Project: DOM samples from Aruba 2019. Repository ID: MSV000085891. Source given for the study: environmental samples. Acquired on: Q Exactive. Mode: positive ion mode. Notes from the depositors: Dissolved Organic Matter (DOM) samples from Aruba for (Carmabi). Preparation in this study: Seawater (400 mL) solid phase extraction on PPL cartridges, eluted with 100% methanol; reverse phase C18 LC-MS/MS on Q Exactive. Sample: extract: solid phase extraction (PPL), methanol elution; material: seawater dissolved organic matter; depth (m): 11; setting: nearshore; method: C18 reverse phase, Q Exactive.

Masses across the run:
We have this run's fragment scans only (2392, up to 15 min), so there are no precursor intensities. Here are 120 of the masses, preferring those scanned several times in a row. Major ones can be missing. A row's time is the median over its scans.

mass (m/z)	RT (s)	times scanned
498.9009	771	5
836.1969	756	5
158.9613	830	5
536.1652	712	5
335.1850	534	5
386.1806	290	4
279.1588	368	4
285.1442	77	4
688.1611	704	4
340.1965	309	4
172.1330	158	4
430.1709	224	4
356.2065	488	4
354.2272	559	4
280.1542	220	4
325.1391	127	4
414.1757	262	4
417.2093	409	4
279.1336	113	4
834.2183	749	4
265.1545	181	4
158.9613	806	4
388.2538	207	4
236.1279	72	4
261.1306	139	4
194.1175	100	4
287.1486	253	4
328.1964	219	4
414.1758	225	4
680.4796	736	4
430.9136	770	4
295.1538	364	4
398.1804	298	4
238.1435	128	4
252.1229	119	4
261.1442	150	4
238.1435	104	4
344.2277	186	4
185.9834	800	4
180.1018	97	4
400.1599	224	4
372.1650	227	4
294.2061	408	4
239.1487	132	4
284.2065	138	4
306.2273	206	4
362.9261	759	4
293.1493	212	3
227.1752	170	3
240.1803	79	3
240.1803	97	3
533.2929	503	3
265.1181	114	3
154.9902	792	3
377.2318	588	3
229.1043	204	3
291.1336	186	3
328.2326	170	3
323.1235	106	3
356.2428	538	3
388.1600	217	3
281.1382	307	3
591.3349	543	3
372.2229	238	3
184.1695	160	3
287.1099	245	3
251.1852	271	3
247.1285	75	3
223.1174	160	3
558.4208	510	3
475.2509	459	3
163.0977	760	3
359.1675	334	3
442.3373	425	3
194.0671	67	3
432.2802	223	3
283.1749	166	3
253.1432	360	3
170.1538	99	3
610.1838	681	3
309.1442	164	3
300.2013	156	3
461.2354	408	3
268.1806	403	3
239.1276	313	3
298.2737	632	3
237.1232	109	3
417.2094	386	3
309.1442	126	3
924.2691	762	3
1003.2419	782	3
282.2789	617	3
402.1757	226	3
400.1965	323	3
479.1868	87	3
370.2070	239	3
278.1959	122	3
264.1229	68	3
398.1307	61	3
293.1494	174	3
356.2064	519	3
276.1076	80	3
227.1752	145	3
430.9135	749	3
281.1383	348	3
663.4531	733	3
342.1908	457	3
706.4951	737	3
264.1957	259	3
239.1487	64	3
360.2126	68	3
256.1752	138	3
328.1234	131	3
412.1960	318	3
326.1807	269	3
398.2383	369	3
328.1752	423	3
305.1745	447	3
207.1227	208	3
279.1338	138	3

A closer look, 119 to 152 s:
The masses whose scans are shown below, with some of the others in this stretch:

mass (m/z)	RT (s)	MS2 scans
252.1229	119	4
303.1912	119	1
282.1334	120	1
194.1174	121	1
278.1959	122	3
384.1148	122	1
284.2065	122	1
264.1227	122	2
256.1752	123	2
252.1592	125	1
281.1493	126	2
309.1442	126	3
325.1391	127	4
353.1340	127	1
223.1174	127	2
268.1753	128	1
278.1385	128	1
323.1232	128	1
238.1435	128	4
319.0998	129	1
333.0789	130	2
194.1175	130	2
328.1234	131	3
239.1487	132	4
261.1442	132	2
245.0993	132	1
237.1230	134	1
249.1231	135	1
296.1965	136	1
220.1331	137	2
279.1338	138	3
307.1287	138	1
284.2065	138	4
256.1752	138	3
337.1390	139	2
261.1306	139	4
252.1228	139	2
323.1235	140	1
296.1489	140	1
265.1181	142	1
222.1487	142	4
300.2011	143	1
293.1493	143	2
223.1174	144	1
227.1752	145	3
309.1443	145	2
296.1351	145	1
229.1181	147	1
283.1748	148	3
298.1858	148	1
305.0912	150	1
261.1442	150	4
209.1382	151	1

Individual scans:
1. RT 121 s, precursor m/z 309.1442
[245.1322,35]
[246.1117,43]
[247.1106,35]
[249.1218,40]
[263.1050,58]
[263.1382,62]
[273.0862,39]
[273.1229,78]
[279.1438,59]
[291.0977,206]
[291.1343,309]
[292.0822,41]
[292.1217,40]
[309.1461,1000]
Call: Ion formula C15H21N2O5+; adduct and structure open. This scan alone may not settle the call.

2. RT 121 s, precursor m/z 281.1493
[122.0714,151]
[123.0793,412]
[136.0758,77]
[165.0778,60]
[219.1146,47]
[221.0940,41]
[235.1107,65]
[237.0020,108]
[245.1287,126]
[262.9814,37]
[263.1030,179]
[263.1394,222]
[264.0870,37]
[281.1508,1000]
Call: Ion formula C14H21N2O4+; adduct and structure open. This scan alone may not settle the call.

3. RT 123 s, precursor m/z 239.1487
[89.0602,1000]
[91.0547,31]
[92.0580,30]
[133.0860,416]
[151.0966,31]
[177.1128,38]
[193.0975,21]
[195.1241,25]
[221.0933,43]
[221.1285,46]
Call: [M+H]+ of C10H22O6, probably pentaethylene glycol, OCCOCCOCCOCCOCCO. (p = 0.83). Likely class: Organooxygen compounds.
Annotated peaks:
- 89.0602: C4H9O2+ (piece *CCOCCO)
- 133.0860: C6H13O3+ (piece *CCOCCOCCO)
Possible structures for C10H22O6 [M+H]+ (probability):
- pentaethylene glycol, OCCOCCOCCOCCOCCO (83%)
- not listed (17%)

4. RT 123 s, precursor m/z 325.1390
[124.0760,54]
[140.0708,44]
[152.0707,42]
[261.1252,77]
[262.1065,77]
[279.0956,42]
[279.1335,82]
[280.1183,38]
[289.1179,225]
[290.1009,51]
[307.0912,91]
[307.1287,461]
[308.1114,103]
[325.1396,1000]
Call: Ion formula C15H21N2O6+; adduct and structure open. (p = 0.99).
Annotated peaks:
- 124.0760: C7H10NO+
- 140.0708: C7H10NO2+
- 152.0707: C8H10NO2+
- 279.1335: C14H19N2O4+
- 280.1183: C14H18NO5+
- 289.1179: C15H17N2O4+
- 307.1287: C15H19N2O5+
- 325.1396: precursor

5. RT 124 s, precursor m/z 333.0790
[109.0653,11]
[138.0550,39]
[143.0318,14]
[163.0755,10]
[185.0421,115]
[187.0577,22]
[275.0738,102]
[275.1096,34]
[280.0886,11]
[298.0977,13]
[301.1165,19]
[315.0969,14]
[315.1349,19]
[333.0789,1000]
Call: Tentative composition C11H18NaO10+. (p = 0.61).
Annotated peaks:
- 109.0653: C7H9O+
- 143.0318: C4H8NaO4+
- 163.0755: C10H11O2+
- 185.0421: C6H10NaO5+
- 187.0577: C6H12NaO5+
- 275.0738: C9H16NaO8+
- 333.0789: precursor

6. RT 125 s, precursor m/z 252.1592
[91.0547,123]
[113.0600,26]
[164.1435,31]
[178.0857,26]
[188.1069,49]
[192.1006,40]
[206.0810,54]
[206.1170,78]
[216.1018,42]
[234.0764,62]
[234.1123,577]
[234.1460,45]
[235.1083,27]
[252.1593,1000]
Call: Tentative composition C14H22NO3+.

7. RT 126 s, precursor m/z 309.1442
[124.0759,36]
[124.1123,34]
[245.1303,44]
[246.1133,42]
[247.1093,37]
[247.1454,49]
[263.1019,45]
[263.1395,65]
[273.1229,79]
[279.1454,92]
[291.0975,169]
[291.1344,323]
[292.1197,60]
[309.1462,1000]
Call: Ion formula C15H21N2O5+; adduct and structure open. (p = 0.98).
Annotated peaks:
- 124.0759: C7H10NO+
- 124.1123: C8H14N+
- 246.1133: C14H16NO3+
- 247.1454: C14H19N2O2+
- 263.1395: C14H19N2O3+
- 273.1229: C15H17N2O3+
- 291.1344: C15H19N2O4+
- 309.1462: precursor

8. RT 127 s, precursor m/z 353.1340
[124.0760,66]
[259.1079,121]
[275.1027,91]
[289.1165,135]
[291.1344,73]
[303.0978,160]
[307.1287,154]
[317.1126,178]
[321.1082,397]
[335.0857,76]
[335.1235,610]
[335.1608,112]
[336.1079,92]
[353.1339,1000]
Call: Ion formula C16H21N2O7+; adduct and structure open. (p = 0.97).
Annotated peaks:
- 124.0760: C7H10NO+
- 259.1079: C14H15N2O3+
- 275.1027: C14H15N2O4+
- 289.1165: C12H19NO7+•
- 291.1344: C15H19N2O4+
- 303.0978: C15H15N2O5+
- 307.1287: C15H19N2O5+
- 321.1082: C15H17N2O6+
- 335.1235: C16H19N2O6+
- 336.1079: C16H18NO7+
- 353.1339: precursor

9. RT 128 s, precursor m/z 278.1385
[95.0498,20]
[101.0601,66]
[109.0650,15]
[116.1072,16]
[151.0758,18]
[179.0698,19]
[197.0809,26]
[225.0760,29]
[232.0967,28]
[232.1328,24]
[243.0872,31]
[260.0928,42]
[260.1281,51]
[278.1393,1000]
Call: Ion formula C15H20NO4+; adduct and structure open. (p = 0.99).
Annotated peaks:
- 95.0498: C6H7O+
- 101.0601: C5H9O2+
- 109.0650: C7H9O+
- 116.1072: C6H14NO+
- 151.0758: C9H11O2+
- 179.0698: C10H11O3+
- 197.0809: C10H13O4+
- 232.0967: C13H14NO3+
- 232.1328: C14H18NO2+
- 260.1281: C15H18NO3+
- 278.1393: precursor

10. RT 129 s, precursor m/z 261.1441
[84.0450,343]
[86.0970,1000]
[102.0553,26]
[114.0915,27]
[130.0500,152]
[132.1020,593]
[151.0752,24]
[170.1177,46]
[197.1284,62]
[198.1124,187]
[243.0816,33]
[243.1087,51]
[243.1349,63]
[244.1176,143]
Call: gamma-Glutamylleucine, C11H20N2O5, [M+H]+, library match (level 2). SMILES CC(C)CC(NC(=O)CCC(N)C(=O)O)C(=O)O No standard was run, so an isomer is possible. Compound class: Organic acids and derivatives / Carboxylic acids and derivatives.
Annotated peaks:
- 84.0450: C4H6NO+
- 86.0970: C5H12N+
- 102.0553: C4H8NO2+
- 130.0500: C5H8NO3+
- 132.1020: C6H14NO2+
- 170.1177: C9H16NO2+
- 198.1124: C10H16NO3+
- 243.1349: C11H19N2O4+
- 244.1176: C11H18NO5+

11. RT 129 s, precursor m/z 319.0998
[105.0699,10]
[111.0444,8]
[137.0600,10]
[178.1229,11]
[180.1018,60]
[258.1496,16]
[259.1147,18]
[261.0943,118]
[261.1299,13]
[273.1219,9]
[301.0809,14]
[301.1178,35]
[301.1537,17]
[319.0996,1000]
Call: Tentative composition C11H20NaO9+.

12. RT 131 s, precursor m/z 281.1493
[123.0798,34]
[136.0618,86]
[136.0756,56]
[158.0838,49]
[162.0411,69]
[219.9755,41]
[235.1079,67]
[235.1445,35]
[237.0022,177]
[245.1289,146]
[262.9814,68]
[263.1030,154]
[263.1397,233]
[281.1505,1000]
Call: Ion formula C14H21N2O4+; adduct and structure open. (p = 0.95).
Annotated peaks:
- 123.0798: C8H11O+
- 136.0756: C8H10NO+
- 158.0838: C10H10N2+•
- 235.1079: C12H15N2O3+
- 235.1445: C13H19N2O2+
- 245.1289: C14H17N2O2+
- 263.1397: C14H19N2O3+
- 281.1505: precursor

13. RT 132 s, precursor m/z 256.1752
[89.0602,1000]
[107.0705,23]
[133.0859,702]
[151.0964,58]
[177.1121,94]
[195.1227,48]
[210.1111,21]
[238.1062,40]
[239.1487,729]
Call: [M+NH4]+ of C10H22O6: pentaethylene glycol, OCCOCCOCCOCCOCCO. (p = 0.91). Likely class: Organooxygen compounds.
Annotated peaks:
- 89.0602: C4H9O2+ (piece *CCOCCO)
- 133.0859: C6H13O3+ (piece *CCOCCOCCO)
- 151.0964: C6H15O4+ (piece *OCCOCCOCCO)
- 177.1121: C8H17O4+ (piece *CCOCCOCCOCCO)
- 195.1227: C8H19O5+ (piece *OCCOCCOCCOCCO)
- 239.1487: C10H23O6+
Possible structures for C10H22O6 [M+NH4]+ (probability):
- pentaethylene glycol, OCCOCCOCCOCCOCCO (91%)
- not listed (9%)

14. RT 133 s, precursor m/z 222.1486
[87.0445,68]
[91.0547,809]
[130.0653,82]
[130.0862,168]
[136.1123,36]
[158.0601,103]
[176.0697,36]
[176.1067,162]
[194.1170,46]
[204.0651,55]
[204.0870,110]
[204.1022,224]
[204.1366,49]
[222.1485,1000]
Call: Ion formula C13H20NO2+; adduct and structure open. (p = 1.00).
Annotated peaks:
- 87.0445: C4H7O2+
- 91.0547: C7H7+
- 130.0862: C6H12NO2+
- 136.1123: C9H14N+
- 176.1067: C11H14NO+
- 194.1170: C11H16NO2+
- 222.1485: precursor

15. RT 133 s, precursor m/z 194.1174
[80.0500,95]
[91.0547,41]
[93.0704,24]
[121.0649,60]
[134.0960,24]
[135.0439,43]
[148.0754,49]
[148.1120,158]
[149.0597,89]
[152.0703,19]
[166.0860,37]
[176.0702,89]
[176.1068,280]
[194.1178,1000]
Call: Ion formula C11H16NO2+; adduct and structure open. (p = 0.99).
Annotated peaks:
- 80.0500: C5H6N+
- 91.0547: C7H7+
- 93.0704: C7H9+
- 121.0649: C8H9O+
- 134.0960: C9H12N+
- 135.0439: C8H7O2+
- 148.0754: C9H10NO+
- 148.1120: C10H14N+
- 149.0597: C9H9O2+
- 152.0703: C8H10NO2+
- 166.0860: C9H12NO2+
- 176.1068: C11H14NO+
- 194.1178: precursor

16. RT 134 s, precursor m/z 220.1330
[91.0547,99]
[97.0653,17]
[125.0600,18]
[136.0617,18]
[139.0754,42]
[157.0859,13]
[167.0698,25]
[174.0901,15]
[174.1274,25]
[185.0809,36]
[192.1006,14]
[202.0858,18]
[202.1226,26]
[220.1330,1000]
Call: Ion C13H18NO2+, likely [M+H]+ of C13H17NO2; structure open. (p = 0.90).
Annotated peaks:
- 91.0547: C7H7+
- 97.0653: C6H9O+
- 125.0600: C7H9O2+
- 139.0754: C8H11O2+
- 174.1274: C12H16N+
- 202.1226: C13H16NO+
- 220.1330: precursor
Possible structures for C13H17NO2 [M+H]+ (probability):
- Encyprate, CCOC(=O)N(Cc1ccccc1)C1CC1 (24%)
- 1-benzylpiperidine-4-carboxylic acid, O=C(O)C1CCN(Cc2ccccc2)CC1 (5%)
- not listed (71%)

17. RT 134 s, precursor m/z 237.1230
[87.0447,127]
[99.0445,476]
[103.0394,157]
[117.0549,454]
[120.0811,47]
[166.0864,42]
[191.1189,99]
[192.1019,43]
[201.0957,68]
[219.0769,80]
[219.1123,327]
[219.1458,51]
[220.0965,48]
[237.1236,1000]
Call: Ion formula C12H17N2O3+; adduct and structure open. (p = 0.98).
Annotated peaks:
- 87.0447: C4H7O2+
- 99.0445: C5H7O2+
- 103.0394: C4H7O3+
- 117.0549: C5H9O3+
- 120.0811: C8H10N+
- 166.0864: C9H12NO2+
- 191.1189: C11H15N2O+
- 192.1019: C11H14NO2+
- 219.1123: C12H15N2O2+
- 220.0965: C12H14NO3+
- 237.1236: precursor

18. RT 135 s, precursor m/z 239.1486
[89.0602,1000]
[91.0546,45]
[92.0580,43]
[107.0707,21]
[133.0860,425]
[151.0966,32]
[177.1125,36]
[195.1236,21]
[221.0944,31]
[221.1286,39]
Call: Ion formula C10H23O6+; adduct and structure open. (p = 1.00). Likely class: Organooxygen compounds.
Annotated peaks:
- 89.0602: C4H9O2+
- 91.0546: C7H7+
- 133.0860: C6H13O3+

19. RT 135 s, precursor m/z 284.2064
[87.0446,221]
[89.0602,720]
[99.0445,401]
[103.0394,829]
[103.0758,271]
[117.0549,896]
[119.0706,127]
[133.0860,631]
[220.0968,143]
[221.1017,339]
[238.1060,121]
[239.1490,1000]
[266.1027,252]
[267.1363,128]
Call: Ion C12H30NO6+, likely [M+NH4]+ of C12H26O6; structure open. (p = 0.89).
Annotated peaks:
- 87.0446: C4H7O2+
- 89.0602: C4H9O2+
- 99.0445: C5H7O2+
- 103.0394: C4H7O3+
- 103.0758: C5H11O2+
- 117.0549: C5H9O3+
- 119.0706: C5H11O3+
- 133.0860: C6H13O3+
- 239.1490: C10H23O6+

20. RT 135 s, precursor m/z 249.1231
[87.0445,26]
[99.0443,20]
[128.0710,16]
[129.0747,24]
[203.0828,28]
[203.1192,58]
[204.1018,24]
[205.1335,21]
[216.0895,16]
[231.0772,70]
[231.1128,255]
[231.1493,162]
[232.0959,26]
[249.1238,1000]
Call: Ion formula C13H17N2O3+; adduct and structure open.

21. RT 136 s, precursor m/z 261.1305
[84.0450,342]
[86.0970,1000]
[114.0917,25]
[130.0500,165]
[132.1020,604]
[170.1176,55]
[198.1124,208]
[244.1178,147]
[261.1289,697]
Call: Elutes with scan 13, and the two masses fit one molecule, C10H22O6, as [M+NH4]+ there and [M+Na]+ here. Going by this scan only: Low-mass fragments fit 170.1176 C9H16NO2+, 132.1020 C6H14NO2+.

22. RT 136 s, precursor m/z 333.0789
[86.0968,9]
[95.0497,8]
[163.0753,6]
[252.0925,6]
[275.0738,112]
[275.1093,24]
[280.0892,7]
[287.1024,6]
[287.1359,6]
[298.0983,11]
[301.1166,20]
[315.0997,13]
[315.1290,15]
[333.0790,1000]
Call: Low-mass fragments fit 95.0497 C6H7O+, 86.0968 C5H12N+. Candidate ion formulas, none certain: C17H17O5S+, score 0.18.

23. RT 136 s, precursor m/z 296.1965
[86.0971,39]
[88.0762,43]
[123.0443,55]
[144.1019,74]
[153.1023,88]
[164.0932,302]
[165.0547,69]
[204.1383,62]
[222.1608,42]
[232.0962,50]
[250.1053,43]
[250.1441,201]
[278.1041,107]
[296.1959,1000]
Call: Low-mass fragments fit 153.1023 C8H13N2O+, 144.1019 C7H14NO2+, 123.0443 C7H7O2+, 88.0762 C4H10NO+.

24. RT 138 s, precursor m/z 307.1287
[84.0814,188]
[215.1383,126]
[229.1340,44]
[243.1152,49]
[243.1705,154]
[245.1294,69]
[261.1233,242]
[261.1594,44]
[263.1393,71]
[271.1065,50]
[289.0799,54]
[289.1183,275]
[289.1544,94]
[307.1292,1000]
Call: Ion formula C15H19N2O5+; adduct and structure open. (p = 1.00).
Annotated peaks:
- 84.0814: C5H10N+
- 229.1340: C14H17N2O+
- 245.1294: C14H17N2O2+
- 261.1233: C14H17N2O3+
- 263.1393: C14H19N2O3+
- 289.1183: C15H17N2O4+
- 307.1292: precursor

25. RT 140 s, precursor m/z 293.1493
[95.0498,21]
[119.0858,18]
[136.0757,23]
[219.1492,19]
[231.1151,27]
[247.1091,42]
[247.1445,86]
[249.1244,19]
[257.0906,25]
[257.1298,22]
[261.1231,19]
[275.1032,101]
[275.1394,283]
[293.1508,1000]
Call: Ion C15H21N2O4+, likely [M+H]+ of C15H20N2O4; structure open. (p = 0.73).
Annotated peaks:
- 95.0498: C6H7O+
- 119.0858: C9H11+
- 136.0757: C8H10NO+
- 219.1492: C13H19N2O+
- 247.1445: C14H19N2O2+
- 249.1244: C13H17N2O3+
- 257.1298: C15H17N2O2+
- 261.1231: C14H17N2O3+
- 275.1394: C15H19N2O3+
- 293.1508: precursor

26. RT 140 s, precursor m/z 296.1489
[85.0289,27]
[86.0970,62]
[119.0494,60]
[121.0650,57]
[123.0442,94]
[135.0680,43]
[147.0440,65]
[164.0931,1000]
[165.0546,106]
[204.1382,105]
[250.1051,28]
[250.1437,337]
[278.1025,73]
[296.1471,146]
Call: Ion C15H22NO5+, likely [M+H]+ of C15H21NO5; structure open.

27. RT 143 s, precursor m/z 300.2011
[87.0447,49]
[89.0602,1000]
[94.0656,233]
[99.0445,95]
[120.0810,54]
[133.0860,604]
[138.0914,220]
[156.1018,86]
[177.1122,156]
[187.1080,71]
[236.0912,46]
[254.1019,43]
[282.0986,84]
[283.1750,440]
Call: Ion formula C12H30NO7+; adduct and structure open. (p = 1.00). Likely class: Organooxygen compounds.
Annotated peaks:
- 87.0447: C4H7O2+
- 89.0602: C4H9O2+
- 99.0445: C5H7O2+
- 133.0860: C6H13O3+
- 156.1018: C8H14NO2+
- 283.1750: C12H27O7+

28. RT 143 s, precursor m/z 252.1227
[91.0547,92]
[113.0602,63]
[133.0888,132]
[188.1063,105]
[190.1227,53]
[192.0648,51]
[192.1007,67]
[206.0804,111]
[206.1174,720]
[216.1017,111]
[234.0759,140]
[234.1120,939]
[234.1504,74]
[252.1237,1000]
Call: Ion C13H18NO4+, likely [M+H]+ of C13H17NO4; structure open. (p = 0.93).
Annotated peaks:
- 91.0547: C7H7+
- 113.0602: C6H9O2+
- 133.0888: C9H11N+•
- 188.1063: C12H14NO+
- 190.1227: C12H16NO+
- 192.0648: C10H10NO3+
- 206.1174: C12H16NO2+
- 216.1017: C13H14NO2+
- 234.1120: C13H16NO3+
- 252.1237: precursor

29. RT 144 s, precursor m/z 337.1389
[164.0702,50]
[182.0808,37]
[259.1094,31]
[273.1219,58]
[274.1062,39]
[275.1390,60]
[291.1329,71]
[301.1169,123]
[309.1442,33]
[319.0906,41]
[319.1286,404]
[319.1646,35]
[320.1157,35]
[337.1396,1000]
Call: Ion C16H21N2O6+, likely [M+H]+ of C16H20N2O6; structure open. (p = 0.77).
Annotated peaks:
- 164.0702: C9H10NO2+
- 182.0808: C9H12NO3+
- 273.1219: C12H19NO6+•
- 275.1390: C15H19N2O3+
- 309.1442: C15H21N2O5+
- 319.1286: C16H19N2O5+
- 337.1396: precursor

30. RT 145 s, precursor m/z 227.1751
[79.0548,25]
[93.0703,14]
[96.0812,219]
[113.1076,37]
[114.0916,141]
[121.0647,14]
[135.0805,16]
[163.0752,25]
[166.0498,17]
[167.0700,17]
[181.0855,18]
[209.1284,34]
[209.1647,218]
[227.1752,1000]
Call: Ion formula C12H23N2O2+; adduct and structure open. (p = 1.00).
Annotated peaks:
- 79.0548: C6H7+
- 93.0703: C7H9+
- 96.0812: C6H10N+
- 113.1076: C6H13N2+
- 114.0916: C6H12NO+
- 121.0647: C8H9O+
- 135.0805: C9H11O+
- 209.1647: C12H21N2O+
- 227.1752: precursor

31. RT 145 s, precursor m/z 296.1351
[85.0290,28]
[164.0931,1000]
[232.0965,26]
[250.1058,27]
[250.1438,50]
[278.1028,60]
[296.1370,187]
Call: Ion C12H18N5O4+, likely [M+H]+ of C12H17N5O4; structure open. (p = 0.99). Likely class: Purine nucleosides.
Annotated peaks:
- 164.0931: C7H10N5+
- 296.1370: precursor
Possible structures for C12H17N5O4 [M+H]+ (probability):
- N6,N6-Dimethyladenosine, CN(C)c1ncnc2c1ncn2C1OC(CO)C(O)C1O (11%)
- n6-ethyladenosine, CCNc1ncnc2c1ncn2C1OC(CO)C(O)C1O (7%)
- not listed (82%)

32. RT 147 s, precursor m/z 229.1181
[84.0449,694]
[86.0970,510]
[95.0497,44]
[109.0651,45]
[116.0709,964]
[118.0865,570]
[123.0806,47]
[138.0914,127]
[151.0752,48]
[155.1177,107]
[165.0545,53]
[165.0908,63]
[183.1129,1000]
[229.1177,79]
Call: C10H16N2O4, [M+H]+: Pyroglutamylvaline or an isomer (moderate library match). CC(C)C(NC(=O)C1CCC(=O)N1)C(=O)O. Belongs to Organic acids and derivatives / Carboxylic acids and derivatives.
Annotated peaks:
- 84.0449: C4H6NO+
- 86.0970: C5H12N+
- 116.0709: C5H10NO2+
- 118.0865: C5H12NO2+
- 138.0914: C8H12NO+
- 155.1177: C8H15N2O+
- 183.1129: C9H15N2O2+
- 229.1177: precursor

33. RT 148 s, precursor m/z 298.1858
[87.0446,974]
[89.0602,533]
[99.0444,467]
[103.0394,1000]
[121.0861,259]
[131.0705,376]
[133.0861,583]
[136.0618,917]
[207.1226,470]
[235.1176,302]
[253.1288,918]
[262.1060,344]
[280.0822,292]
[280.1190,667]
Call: Tentative composition C12H28NO7+. (p = 0.76).
Annotated peaks:
- 87.0446: C4H7O2+
- 89.0602: C4H9O2+
- 99.0444: C5H7O2+
- 103.0394: C4H7O3+
- 121.0861: C5H13O3+
- 131.0705: C6H11O3+
- 133.0861: C6H13O3+
- 207.1226: C9H19O5+
- 235.1176: C10H19O6+
- 253.1288: C10H21O7+

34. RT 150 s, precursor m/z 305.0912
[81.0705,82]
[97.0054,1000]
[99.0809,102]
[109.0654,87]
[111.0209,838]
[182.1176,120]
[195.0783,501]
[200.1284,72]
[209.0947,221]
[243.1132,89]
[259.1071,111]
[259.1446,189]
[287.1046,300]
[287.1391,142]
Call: Tentative composition C9H23O7P2+. (p = 0.89). Likely class: Organic phosphonic acids and derivatives.
Annotated peaks:
- 81.0705: C6H9+
- 97.0054: CH6O3P+
- 99.0809: C6H11O+
- 109.0654: C7H9O+
- 111.0209: C2H8O3P+
- 195.0783: C7H16O4P+
- 209.0947: C8H18O4P+

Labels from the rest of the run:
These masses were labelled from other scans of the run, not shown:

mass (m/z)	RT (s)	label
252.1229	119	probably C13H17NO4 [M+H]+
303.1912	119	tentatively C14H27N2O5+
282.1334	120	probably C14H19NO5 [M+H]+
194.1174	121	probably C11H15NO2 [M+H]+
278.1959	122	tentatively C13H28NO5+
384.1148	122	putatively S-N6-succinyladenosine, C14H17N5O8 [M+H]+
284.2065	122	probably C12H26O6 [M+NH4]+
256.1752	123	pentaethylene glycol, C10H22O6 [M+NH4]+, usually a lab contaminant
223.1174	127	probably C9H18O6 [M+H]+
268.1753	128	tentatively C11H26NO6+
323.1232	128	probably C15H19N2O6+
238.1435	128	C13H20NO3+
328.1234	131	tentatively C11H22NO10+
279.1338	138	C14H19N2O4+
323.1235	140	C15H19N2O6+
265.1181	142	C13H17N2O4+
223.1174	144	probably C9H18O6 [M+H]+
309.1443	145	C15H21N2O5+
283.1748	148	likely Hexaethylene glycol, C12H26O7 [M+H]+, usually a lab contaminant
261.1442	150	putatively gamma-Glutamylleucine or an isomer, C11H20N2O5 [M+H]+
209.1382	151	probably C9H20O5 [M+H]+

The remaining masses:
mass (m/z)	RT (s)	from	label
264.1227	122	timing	probably [M+H-H2O]+ of the molecule that gives 282.1334 (C14H19NO5)
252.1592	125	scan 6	tentatively C14H22NO3+
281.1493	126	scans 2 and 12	probably C14H21N2O4+
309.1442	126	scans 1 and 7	probably C15H21N2O5+
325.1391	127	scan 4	C15H21N2O6+
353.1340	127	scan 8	C16H21N2O7+
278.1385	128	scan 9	C15H20NO4+
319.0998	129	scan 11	tentatively C11H20NaO9+
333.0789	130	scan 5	tentatively C11H18NaO10+
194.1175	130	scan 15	C11H16NO2+
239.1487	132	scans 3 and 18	likely pentaethylene glycol, C10H22O6 [M+H]+, usually a lab contaminant
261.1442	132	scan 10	putatively gamma-Glutamylleucine or an isomer, C11H20N2O5 [M+H]+
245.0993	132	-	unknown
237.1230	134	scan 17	C12H17N2O3+
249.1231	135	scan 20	probably C13H17N2O3+
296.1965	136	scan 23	unknown
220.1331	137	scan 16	probably C13H17NO2 [M+H]+
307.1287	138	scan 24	C15H19N2O5+
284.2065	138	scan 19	probably C12H26O6 [M+NH4]+
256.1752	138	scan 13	pentaethylene glycol, C10H22O6 [M+NH4]+, usually a lab contaminant
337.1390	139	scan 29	probably C16H20N2O6 [M+H]+
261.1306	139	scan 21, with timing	probably [M+Na]+ of the molecule that gives 256.1752 (pentaethylene glycol), usually a lab contaminant
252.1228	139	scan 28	probably C13H17NO4 [M+H]+
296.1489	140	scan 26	probably C15H21NO5 [M+H]+
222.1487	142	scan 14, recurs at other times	C13H20NO2+ (perhaps background, or a peak's tail)
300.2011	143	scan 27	C12H30NO7+, in a PEG-type series, so probably a contaminant
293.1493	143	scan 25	probably C15H20N2O4 [M+H]+
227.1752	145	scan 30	C12H23N2O2+
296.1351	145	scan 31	probably C12H17N5O4 [M+H]+
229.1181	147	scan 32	tentatively Pyroglutamylvaline or an isomer, C10H16N2O4 [M+H]+
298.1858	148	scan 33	tentatively C12H28NO7+
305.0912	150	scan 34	tentatively C9H23O7P2+

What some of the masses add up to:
- At 120 s, 2 masses probably come from one molecule, C14H19NO5: 282.1334 [M+H]+ and 264.1227 [M+H-H2O]+.
- At 138 s, 2 masses probably come from one molecule, pentaethylene glycol (C10H22O6), usually a lab contaminant: 256.1752 [M+NH4]+ and 261.1306 [M+Na]+.